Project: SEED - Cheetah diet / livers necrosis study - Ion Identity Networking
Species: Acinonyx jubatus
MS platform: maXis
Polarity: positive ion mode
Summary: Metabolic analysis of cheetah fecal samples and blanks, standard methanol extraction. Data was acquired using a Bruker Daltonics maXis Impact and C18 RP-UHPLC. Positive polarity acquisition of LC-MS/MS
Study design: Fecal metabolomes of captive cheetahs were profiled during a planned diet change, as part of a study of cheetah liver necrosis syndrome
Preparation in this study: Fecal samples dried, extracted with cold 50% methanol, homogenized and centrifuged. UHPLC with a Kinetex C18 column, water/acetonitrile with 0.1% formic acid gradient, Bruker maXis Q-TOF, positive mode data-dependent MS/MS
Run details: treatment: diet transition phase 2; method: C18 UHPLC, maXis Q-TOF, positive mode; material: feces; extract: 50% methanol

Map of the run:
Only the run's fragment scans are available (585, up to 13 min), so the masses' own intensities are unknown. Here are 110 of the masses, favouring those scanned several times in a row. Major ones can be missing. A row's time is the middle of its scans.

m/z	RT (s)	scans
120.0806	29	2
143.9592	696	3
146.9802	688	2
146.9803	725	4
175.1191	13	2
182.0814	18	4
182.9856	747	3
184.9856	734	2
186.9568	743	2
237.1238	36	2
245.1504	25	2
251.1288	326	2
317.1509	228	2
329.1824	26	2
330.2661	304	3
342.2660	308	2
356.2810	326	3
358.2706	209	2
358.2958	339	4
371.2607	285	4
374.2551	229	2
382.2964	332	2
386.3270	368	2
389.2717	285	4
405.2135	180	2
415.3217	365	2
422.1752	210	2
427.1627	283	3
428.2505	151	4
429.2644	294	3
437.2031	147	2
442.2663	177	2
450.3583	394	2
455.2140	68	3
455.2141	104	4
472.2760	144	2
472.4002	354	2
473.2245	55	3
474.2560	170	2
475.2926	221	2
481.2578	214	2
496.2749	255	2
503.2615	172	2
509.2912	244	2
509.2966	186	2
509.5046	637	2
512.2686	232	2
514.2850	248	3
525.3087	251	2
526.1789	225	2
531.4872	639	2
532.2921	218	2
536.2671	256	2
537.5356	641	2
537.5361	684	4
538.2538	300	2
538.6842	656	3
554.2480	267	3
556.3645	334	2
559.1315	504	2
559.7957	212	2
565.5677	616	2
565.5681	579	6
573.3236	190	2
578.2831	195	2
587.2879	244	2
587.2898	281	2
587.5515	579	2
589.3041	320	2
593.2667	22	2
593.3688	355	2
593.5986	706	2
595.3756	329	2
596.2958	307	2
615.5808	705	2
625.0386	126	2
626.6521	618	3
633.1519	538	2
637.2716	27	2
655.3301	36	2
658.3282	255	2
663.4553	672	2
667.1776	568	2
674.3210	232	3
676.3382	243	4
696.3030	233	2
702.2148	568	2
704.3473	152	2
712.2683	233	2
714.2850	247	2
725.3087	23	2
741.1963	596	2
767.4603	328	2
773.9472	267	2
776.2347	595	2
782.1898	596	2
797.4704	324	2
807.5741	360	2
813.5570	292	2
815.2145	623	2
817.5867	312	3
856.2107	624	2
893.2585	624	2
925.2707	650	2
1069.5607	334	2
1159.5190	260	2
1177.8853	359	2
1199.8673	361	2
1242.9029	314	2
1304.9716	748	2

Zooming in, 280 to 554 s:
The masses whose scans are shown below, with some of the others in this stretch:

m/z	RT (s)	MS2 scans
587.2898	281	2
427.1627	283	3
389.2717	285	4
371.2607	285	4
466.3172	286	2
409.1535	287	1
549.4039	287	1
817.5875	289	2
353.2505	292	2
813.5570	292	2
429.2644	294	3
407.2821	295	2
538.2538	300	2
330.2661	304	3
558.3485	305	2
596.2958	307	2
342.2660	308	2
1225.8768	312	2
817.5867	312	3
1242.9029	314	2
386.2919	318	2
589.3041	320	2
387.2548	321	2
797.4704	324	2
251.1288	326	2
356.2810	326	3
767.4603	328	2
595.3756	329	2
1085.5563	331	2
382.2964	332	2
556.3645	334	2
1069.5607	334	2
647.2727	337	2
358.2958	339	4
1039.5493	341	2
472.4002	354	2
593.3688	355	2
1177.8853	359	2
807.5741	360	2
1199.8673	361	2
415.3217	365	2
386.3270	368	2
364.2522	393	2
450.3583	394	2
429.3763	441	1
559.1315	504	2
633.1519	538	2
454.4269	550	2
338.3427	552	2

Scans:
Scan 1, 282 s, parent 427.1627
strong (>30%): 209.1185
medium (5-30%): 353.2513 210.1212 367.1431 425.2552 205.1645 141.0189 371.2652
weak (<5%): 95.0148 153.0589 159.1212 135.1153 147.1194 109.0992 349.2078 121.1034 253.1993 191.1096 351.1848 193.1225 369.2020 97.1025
Best ion formula, uncertain: C20H27O10+. This scan alone may not settle the call. Estimated probability 0.87.
Fragment ions: 209.1185: C12H17O3+; 141.0189: C6H5O4+

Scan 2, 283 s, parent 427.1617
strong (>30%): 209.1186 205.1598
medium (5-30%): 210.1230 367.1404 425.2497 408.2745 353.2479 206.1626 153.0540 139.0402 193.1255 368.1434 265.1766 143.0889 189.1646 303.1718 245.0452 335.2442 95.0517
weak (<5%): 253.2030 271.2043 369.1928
Ion formula C20H27O10+; adduct and structure open. This scan alone may not settle the call. Estimated probability 0.96.
Fragment ions: 367.1404: C18H23O8+ loss of C2H4O2; 209.1186: C12H17O3+; 205.1598: C14H21O+; 189.1646: C14H21+; 153.0540: C8H9O3+; 139.0402: C7H7O3+

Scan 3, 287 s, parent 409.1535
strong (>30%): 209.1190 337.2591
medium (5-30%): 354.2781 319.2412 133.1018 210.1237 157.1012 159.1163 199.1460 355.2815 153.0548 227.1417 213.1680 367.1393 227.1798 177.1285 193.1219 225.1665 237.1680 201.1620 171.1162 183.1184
Fragments with one fitting formula: 133.1018 C10H13+.

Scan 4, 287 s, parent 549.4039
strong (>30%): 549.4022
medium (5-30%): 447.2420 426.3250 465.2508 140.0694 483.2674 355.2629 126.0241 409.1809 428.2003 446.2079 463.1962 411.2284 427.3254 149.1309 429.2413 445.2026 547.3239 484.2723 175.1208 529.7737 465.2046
Ion formula C30H53N4O5+; adduct and structure open. This scan alone may not settle the call.

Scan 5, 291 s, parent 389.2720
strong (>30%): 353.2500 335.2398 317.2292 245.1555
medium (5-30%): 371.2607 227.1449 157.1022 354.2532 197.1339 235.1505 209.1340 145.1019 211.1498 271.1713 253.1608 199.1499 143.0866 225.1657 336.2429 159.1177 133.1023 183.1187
Ion formula C24H37O4+; adduct and structure open. This scan alone may not settle the call. Estimated probability 0.97.
Fragment ions: 371.2607: C24H35O3+ loss of H2O; 353.2500: C24H33O2+ loss of 2 H2O; 335.2398: C24H31O+ loss of 3 H2O; 317.2292: C24H29+; 271.1713: C18H23O2+; 245.1555: C16H21O2+; 227.1449: C16H19O+; 225.1657: C17H21+; 211.1498: C16H19+; 209.1340: C16H17+; 199.1499: C15H19+; 197.1339: C15H17+; 183.1187: C14H15+; 159.1177: C12H15+; 157.1022: C12H13+; 145.1019: C11H13+; 143.0866: C11H11+; 133.1023: C10H13+

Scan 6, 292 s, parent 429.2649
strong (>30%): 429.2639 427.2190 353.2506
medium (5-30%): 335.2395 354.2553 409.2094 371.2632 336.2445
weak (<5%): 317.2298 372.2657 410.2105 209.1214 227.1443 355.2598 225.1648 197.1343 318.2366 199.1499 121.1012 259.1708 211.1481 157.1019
Ion formula C24H38NaO5+; adduct and structure open. Estimated probability 1.00.
Fragment ions: 429.2639: C24H38NaO5+ (precursor); 353.2506: C24H33O2+; 335.2395: C24H31O+; 259.1708: C17H23O2+; 227.1443: C16H19O+; 225.1648: C17H21+; 199.1499: C15H19+; 197.1343: C15H17+; 157.1019: C12H13+; 121.1012: C9H13+

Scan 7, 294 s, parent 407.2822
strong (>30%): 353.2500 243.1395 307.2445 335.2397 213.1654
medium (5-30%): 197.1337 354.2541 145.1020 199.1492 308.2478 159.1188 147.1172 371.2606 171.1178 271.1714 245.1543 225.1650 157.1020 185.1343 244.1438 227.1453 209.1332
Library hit: 3-alpha-7-beta-12-keto; C24H38O5; [M+H]+; CC(CCC(=O)O)C1CCC2C3C(O)CC4CC(O)CCC4(C)C3CC(=O)C12C.
Fragment ions: 371.2606: C24H35O3+ loss of 2 H2O; 353.2500: C24H33O2+ loss of 3 H2O; 335.2397: C24H31O+; 307.2445: C23H31+; 245.1543: C16H21O2+; 213.1654: C16H21+; 209.1332: C16H17+; 199.1492: C15H19+; 197.1337: C15H17+; 185.1343: C14H17+; 171.1178: C13H15+; 157.1020: C12H13+; 147.1172: C11H15+; 145.1020: C11H13+

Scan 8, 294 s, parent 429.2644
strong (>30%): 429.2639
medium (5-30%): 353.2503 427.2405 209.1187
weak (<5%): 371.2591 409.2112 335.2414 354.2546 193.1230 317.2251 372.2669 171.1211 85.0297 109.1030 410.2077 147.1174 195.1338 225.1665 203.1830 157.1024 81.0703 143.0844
Elutes with scan 7, and together they fit one molecule, C24H38O5, as [M+H]+ there and [M+Na]+ here. That would make the ion C24H38NaO5+.
Fragment ions: 429.2639: C24H38NaO5+ (precursor); 353.2503: C24H33O2+; 209.1187: C12H17O3+; 193.1230: C12H17O2+; 157.1024: C12H13+; 147.1174: C11H15+; 85.0297: C4H5O2+; 81.0703: C6H9+

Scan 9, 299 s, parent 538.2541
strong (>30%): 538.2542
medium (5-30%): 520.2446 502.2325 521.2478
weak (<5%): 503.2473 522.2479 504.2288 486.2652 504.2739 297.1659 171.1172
Neutral losses: H2O to 520.2446, 2 H2O to 502.2325. Tentative formulas, best first: C25H42NNaO8P+ 0.31.

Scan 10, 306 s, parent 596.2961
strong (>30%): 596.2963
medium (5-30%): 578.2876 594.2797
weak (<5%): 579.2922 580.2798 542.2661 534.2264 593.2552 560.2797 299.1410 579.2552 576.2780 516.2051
Neutral losses: H2O to 578.2876, 3 H2O to 542.2661. Tentative formulas, best first: C32H42N3O8+ 0.11.

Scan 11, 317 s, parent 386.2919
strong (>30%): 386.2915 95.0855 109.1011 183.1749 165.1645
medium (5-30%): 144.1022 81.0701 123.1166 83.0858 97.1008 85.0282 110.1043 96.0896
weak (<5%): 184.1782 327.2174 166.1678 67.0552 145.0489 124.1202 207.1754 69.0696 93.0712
Likely formula C21H39NO5 ([M+H]+, ion C21H40NO5+). Estimated probability 0.85.
Fragment ions: 386.2915: C21H40NO5+ (precursor); 327.2174: C18H31O5+ loss of C3H9N; 183.1749: C12H23O+; 165.1645: C12H21+; 145.0489: C6H9O4+; 144.1022: C7H14NO2+; 123.1166: C9H15+; 109.1011: C8H13+; 97.1008: C7H13+; 95.0855: C7H11+; 85.0282: C4H5O2+; 83.0858: C6H11+; 81.0701: C6H9+; 67.0552: C5H7+

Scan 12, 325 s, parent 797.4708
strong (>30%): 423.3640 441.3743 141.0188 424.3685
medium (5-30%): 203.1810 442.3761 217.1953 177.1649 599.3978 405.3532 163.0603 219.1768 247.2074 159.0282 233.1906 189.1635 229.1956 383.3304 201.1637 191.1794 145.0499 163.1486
[M+H]+ of C42H68O14; a weak lead is Soyasaponin III, CC1(C)CC(O)C2(C)CCC3(C)C(=CCC4C5(C)CCC(OC6OC(C(=O)O)C(O)C(O)C6OC6OC(CO)C(O)C(O)C6O)C(C)(CO)C5CCC43C)C2C1 or something close to it. Estimated probability 0.69.
Fragment ions: 441.3743: C30H49O2+; 423.3640: C30H47O+; 405.3532: C30H45+; 383.3304: C27H43O+; 247.2074: C17H27O+; 233.1906: C16H25O+; 229.1956: C17H25+; 219.1768: C15H23O+; 217.1953: C16H25+; 203.1810: C15H23+; 201.1637: C15H21+; 191.1794: C14H23+; 189.1635: C14H21+; 177.1649: C13H21+; 163.1486: C12H19+; 163.0603: C6H11O5+; 159.0282: C6H7O5+; 145.0499: C6H9O4+; 141.0188: C6H5O4+

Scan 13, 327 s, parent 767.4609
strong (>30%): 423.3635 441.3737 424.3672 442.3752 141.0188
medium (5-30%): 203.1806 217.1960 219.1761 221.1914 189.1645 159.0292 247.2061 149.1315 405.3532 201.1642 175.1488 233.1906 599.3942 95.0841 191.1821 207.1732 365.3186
[M+H]+ of C41H66O13; probably Soyasaponin IV, CC1(C)CC(O)C2(C)CCC3(C)C(=CCC4C5(C)CCC(OC6OC(C(=O)O)C(O)C(O)C6OC6OCC(O)C(O)C6O)C(C)(CO)C5CCC43C)C2C1 or a near isomer. Estimated probability 0.84.
Fragment ions: 599.3942: C36H55O7+; 441.3737: C30H49O2+; 423.3635: C30H47O+; 405.3532: C30H45+; 365.3186: C27H41+; 247.2061: C17H27O+; 233.1906: C16H25O+; 221.1914: C15H25O+; 219.1761: C15H23O+; 217.1960: C16H25+; 207.1732: C14H23O+; 203.1806: C15H23+; 201.1642: C15H21+; 189.1645: C14H21+; 175.1488: C13H19+; 159.0292: C6H7O5+; 149.1315: C11H17+; 141.0188: C6H5O4+
Ranked candidates for C41H66O13 [M+H]+: Soyasaponin IV, CC1(C)CC(O)C2(C)CCC3(C)C(=CCC4C5(C)CCC(OC6OC(C(=O)O)C(O)C(O)C6OC6OCC(O)C(O)C6O)C(C)(CO)C5CCC43C)C2C1 31%; CC1(C)CC(O)C2(C)CCC3(C)C(=CCC4C5(C)CCC(OC6OC(C(=O)O)C(O)C(O)C6OC6OC(CO)C(O)C6O)C(C)(CO)C5CCC43C)C2C1 5%; not listed 64%

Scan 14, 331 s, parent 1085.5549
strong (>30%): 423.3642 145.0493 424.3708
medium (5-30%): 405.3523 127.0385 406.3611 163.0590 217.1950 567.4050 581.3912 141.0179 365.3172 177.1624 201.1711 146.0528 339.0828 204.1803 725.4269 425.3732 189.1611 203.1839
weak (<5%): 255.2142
[M+H]+ of C54H84O22; a weak lead is CC1=C(O)C(=O)CC(OC2CC(C)(C)CC3C4=CCC5C6(C)CCC(OC7OC(C(=O)O)C(O)C(O)C7OC7OC(CO)C(O)C(O)C7OC7OC(CO)C(O)C(O)C7O)C(C)(CO)C6CCC5(C)C4(C)CCC23C)O1 or something close to it. Estimated probability 0.68.
Fragment ions: 725.4269: C42H61O10+; 423.3642: C30H47O+; 405.3523: C30H45+; 217.1950: C16H25+; 163.0590: C6H11O5+; 145.0493: C6H9O4+; 141.0179: C6H5O4+; 127.0385: C6H7O3+

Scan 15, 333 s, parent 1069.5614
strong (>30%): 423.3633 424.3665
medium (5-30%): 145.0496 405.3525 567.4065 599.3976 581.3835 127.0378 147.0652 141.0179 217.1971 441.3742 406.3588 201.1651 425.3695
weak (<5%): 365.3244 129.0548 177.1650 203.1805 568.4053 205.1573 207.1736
[M+H]+ of C54H84O21; probably Soyasaponin bg, CC1=C(O)C(=O)CC(OC2CC(C)(C)CC3C4=CCC5C6(C)CCC(OC7OC(C(=O)O)C(O)C(O)C7OC7OC(CO)C(O)C(O)C7OC7OC(C)C(O)C(O)C7O)C(C)(CO)C6CCC5(C)C4(C)CCC23C)O1 or a near isomer. Estimated probability 0.72.
Fragment ions: 441.3742: C30H49O2+; 423.3633: C30H47O+; 405.3525: C30H45+; 365.3244: C27H41+; 217.1971: C16H25+; 203.1805: C15H23+; 201.1651: C15H21+; 177.1650: C13H21+; 147.0652: C6H11O4+; 145.0496: C6H9O4+; 141.0179: C6H5O4+; 129.0548: C6H9O3+; 127.0378: C6H7O3+

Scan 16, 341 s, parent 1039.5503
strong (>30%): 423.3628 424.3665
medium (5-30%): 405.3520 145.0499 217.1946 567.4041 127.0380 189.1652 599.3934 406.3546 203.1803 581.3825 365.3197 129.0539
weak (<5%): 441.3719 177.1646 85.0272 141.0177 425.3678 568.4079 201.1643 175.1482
[M+H]+ of C53H82O20; probably 3-Rha(1-2)Ara(1-2)GluA-22-DDMP Soyasaponenol B (NMR), CC1=C(O)C(=O)CC(OC2CC(C)(C)CC3C4=CCC5C6(C)CCC(OC7OC(C(=O)O)C(O)C(O)C7OC7OCC(O)C(O)C7OC7OC(C)C(O)C(O)C7O)C(C)(CO)C6CCC5(C)C4(C)CCC23C)O1 or a near isomer. Estimated probability 0.80. Class: Organooxygen compounds.
Fragment ions: 599.3934: C36H55O7+; 581.3825: C36H53O6+; 441.3719: C30H49O2+; 423.3628: C30H47O+; 405.3520: C30H45+; 365.3197: C27H41+; 217.1946: C16H25+; 203.1803: C15H23+; 201.1643: C15H21+; 189.1652: C14H21+; 177.1646: C13H21+; 145.0499: C6H9O4+; 141.0177: C6H5O4+; 129.0539: C6H9O3+; 127.0380: C6H7O3+; 85.0272: C4H5O2+

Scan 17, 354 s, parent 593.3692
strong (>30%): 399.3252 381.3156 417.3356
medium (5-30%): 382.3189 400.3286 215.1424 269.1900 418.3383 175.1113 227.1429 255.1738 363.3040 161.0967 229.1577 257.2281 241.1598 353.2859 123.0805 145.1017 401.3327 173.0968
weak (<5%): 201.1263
Likely formula C33H52O9 ([M+H]+, ion C33H53O9+). Estimated probability 0.75.
Fragment ions: 417.3356: C27H45O3+; 399.3252: C27H43O2+; 381.3156: C27H41O+; 363.3040: C27H39+; 353.2859: C25H37O+; 269.1900: C19H25O+; 257.2281: C19H29+; 255.1738: C18H23O+; 241.1598: C17H21O+; 229.1577: C16H21O+; 227.1429: C16H19O+; 215.1424: C15H19O+; 201.1263: C14H17O+; 175.1113: C12H15O+; 173.0968: C12H13O+; 161.0967: C11H13O+; 145.1017: C11H13+; 123.0805: C8H11O+

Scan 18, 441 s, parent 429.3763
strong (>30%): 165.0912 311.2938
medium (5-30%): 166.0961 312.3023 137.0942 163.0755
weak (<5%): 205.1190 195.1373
Likely formula C29H48O2 ([M+H]+, ion C29H49O2+). This scan alone may not settle the call. Estimated probability 0.76.
Fragment ions: 311.2938: C20H39O2+; 195.1373: C12H19O2+; 165.0912: C10H13O2+; 163.0755: C10H11O2+
Ranked candidates for C29H48O2 [M+H]+: Cc1c(C)c2c(c(C)c1O)CCC(C)(C=CCC(C)CCCC(C)CCCC(C)C)O2 15%; Cc1c(C)c2c(c(C)c1O)CCC(C)(CCCC(C)CCCC(C)CCC1CC1C)O2 4%; C=C(C)C(CCC(C)CCCC(C)C)CCC1(C)CCc2c(C)c(O)c(C)c(C)c2O1 4%; CCCCCCCCCCCCCC=CCC1(C)CCc2c(C)c(O)c(C)c(C)c2O1 3%; not listed 74%

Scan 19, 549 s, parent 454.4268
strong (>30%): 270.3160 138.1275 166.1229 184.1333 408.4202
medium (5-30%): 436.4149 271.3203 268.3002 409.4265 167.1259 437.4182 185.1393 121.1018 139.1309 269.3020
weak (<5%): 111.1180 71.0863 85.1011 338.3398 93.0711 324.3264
[M+H]+ of C28H55NO3; a weak lead is 10-(octadecylamino)-10-oxodecanoic acid, CCCCCCCCCCCCCCCCCCNC(=O)CCCCCCCCC(=O)O or something close to it. Estimated probability 0.69.
Fragment ions: 436.4149: C28H54NO2+ loss of H2O; 408.4202: C27H54NO+ loss of CH2O2; 270.3160: C18H40N+; 268.3002: C18H38N+; 184.1333: C10H18NO2+; 166.1229: C10H16NO+; 138.1275: C9H16N+; 121.1018: C9H13+; 111.1180: C8H15+; 71.0863: C5H11+

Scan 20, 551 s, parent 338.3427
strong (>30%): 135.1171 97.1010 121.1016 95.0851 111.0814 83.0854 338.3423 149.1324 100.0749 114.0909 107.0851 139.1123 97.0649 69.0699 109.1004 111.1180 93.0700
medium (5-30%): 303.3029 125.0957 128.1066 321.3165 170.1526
Likely formula C22H43NO ([M+H]+, ion C22H44NO+). Estimated probability 0.94.
Fragment ions: 338.3423: C22H44NO+ (precursor); 321.3165: C22H41O+ loss of NH3; 303.3029: C22H39+ loss of H2O + NH3; 149.1324: C11H17+; 139.1123: C9H15O+; 135.1171: C10H15+; 128.1066: C7H14NO+; 125.0957: C8H13O+; 121.1016: C9H13+; 114.0909: C6H12NO+; 111.1180: C8H15+; 111.0814: C7H11O+; 109.1004: C8H13+; 107.0851: C8H11+; 100.0749: C5H10NO+; 97.1010: C7H13+; 97.0649: C6H9O+; 95.0851: C7H11+; 93.0700: C7H9+; 83.0854: C6H11+; 69.0699: C5H9+

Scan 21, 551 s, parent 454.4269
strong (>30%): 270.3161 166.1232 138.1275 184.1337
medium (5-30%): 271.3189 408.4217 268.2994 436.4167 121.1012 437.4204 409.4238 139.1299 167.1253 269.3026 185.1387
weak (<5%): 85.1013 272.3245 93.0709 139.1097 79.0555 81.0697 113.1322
[M+H]+ of C28H55NO3; a weak lead is 10-(octadecylamino)-10-oxodecanoic acid, CCCCCCCCCCCCCCCCCCNC(=O)CCCCCCCCC(=O)O or something close to it. Estimated probability 0.69. Class: Fatty Acyls.
Fragment ions: 436.4167: C28H54NO2+ loss of H2O; 408.4217: C27H54NO+ loss of CH2O2; 270.3161: C18H40N+; 268.2994: C18H38N+; 184.1337: C10H18NO2+; 166.1232: C10H16NO+; 138.1275: C9H16N+; 121.1012: C9H13+; 85.1013: C6H13+

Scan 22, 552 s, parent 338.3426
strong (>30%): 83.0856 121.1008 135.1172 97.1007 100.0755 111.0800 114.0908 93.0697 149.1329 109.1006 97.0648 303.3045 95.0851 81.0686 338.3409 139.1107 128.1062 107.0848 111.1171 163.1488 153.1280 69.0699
Likely formula C22H43NO ([M+H]+, ion C22H44NO+). Estimated probability 0.96.
Fragment ions: 338.3409: C22H44NO+ (precursor); 303.3045: C22H39+ loss of H2O + NH3; 163.1488: C12H19+; 153.1280: C10H17O+; 149.1329: C11H17+; 139.1107: C9H15O+; 135.1172: C10H15+; 128.1062: C7H14NO+; 121.1008: C9H13+; 114.0908: C6H12NO+; 111.1171: C8H15+; 111.0800: C7H11O+; 109.1006: C8H13+; 107.0848: C8H11+; 100.0755: C5H10NO+; 97.1007: C7H13+; 97.0648: C6H9O+; 95.0851: C7H11+; 93.0697: C7H9+; 83.0856: C6H11+; 69.0699: C5H9+

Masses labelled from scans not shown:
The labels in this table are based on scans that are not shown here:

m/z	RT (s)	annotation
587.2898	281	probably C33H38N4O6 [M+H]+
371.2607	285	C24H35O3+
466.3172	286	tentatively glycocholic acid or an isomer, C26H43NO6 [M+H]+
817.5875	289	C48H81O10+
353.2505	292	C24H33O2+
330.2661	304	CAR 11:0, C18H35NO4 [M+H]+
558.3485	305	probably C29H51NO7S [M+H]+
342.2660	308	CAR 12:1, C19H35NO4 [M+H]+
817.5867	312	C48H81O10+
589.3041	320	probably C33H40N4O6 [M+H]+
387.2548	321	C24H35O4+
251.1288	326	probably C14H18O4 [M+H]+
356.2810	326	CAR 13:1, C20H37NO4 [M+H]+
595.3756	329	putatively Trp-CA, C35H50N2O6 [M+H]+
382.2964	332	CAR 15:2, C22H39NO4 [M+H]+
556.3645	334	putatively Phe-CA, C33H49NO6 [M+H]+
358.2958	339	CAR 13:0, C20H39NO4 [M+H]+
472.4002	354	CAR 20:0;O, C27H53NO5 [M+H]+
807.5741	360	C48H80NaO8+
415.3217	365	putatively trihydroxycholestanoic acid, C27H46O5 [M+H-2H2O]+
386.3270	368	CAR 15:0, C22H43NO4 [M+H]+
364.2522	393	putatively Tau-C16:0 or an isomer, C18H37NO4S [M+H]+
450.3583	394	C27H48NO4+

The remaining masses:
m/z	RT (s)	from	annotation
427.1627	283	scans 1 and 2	tentatively C20H27O10+
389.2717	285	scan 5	probably C24H37O4+
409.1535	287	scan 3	unlabelled
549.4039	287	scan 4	probably C30H53N4O5+
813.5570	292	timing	probably [2M+H]+ of the molecule that gives 407.2821 (putatively 3-alpha-7-beta-12-keto)
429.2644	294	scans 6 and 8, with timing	probably [M+Na]+ of the molecule that gives 407.2821 (putatively 3-alpha-7-beta-12-keto)
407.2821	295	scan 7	putatively 3-alpha-7-beta-12-keto, C24H38O5 [M+H]+
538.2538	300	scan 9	unlabelled
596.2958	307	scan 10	unlabelled
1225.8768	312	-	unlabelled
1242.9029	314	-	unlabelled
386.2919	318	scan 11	probably C21H39NO5 [M+H]+
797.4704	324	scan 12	tentatively Soyasaponin III or an isomer, C42H68O14 [M+H]+
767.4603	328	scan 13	likely Soyasaponin IV or an isomer, C41H66O13 [M+H]+
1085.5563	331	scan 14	tentatively CC1=C(O)C(=O)CC(OC2CC(C)(C)CC3C4=CCC5C6(C)CCC(OC7OC(C(=O)O)C(O)C(O)C7OC7OC(CO)C(O)C(O)C7OC7OC(CO)C(O)C(O)C7O)C(C)(CO)C6CCC5(C)C4(C)CCC23C)O1 or an isomer, C54H84O22 [M+H]+
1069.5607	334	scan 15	likely Soyasaponin bg or an isomer, C54H84O21 [M+H]+
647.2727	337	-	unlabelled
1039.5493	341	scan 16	likely 3-Rha(1-2)Ara(1-2)GluA-22-DDMP Soyasaponenol B (NMR) or an isomer, C53H82O20 [M+H]+
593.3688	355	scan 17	probably C33H52O9 [M+H]+
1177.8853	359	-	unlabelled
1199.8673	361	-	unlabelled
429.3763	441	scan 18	probably C29H48O2 [M+H]+
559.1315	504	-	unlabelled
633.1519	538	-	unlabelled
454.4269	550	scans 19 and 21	tentatively 10-(octadecylamino)-10-oxodecanoic acid or an isomer, C28H55NO3 [M+H]+, usually a lab contaminant
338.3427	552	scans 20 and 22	probably C22H43NO [M+H]+

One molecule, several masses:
- At 295 s, 3 masses probably come from one molecule, putatively 3-alpha-7-beta-12-keto (C24H38O5): 407.2821 [M+H]+, 429.2644 [M+Na]+ and 813.5570 [2M+H]+.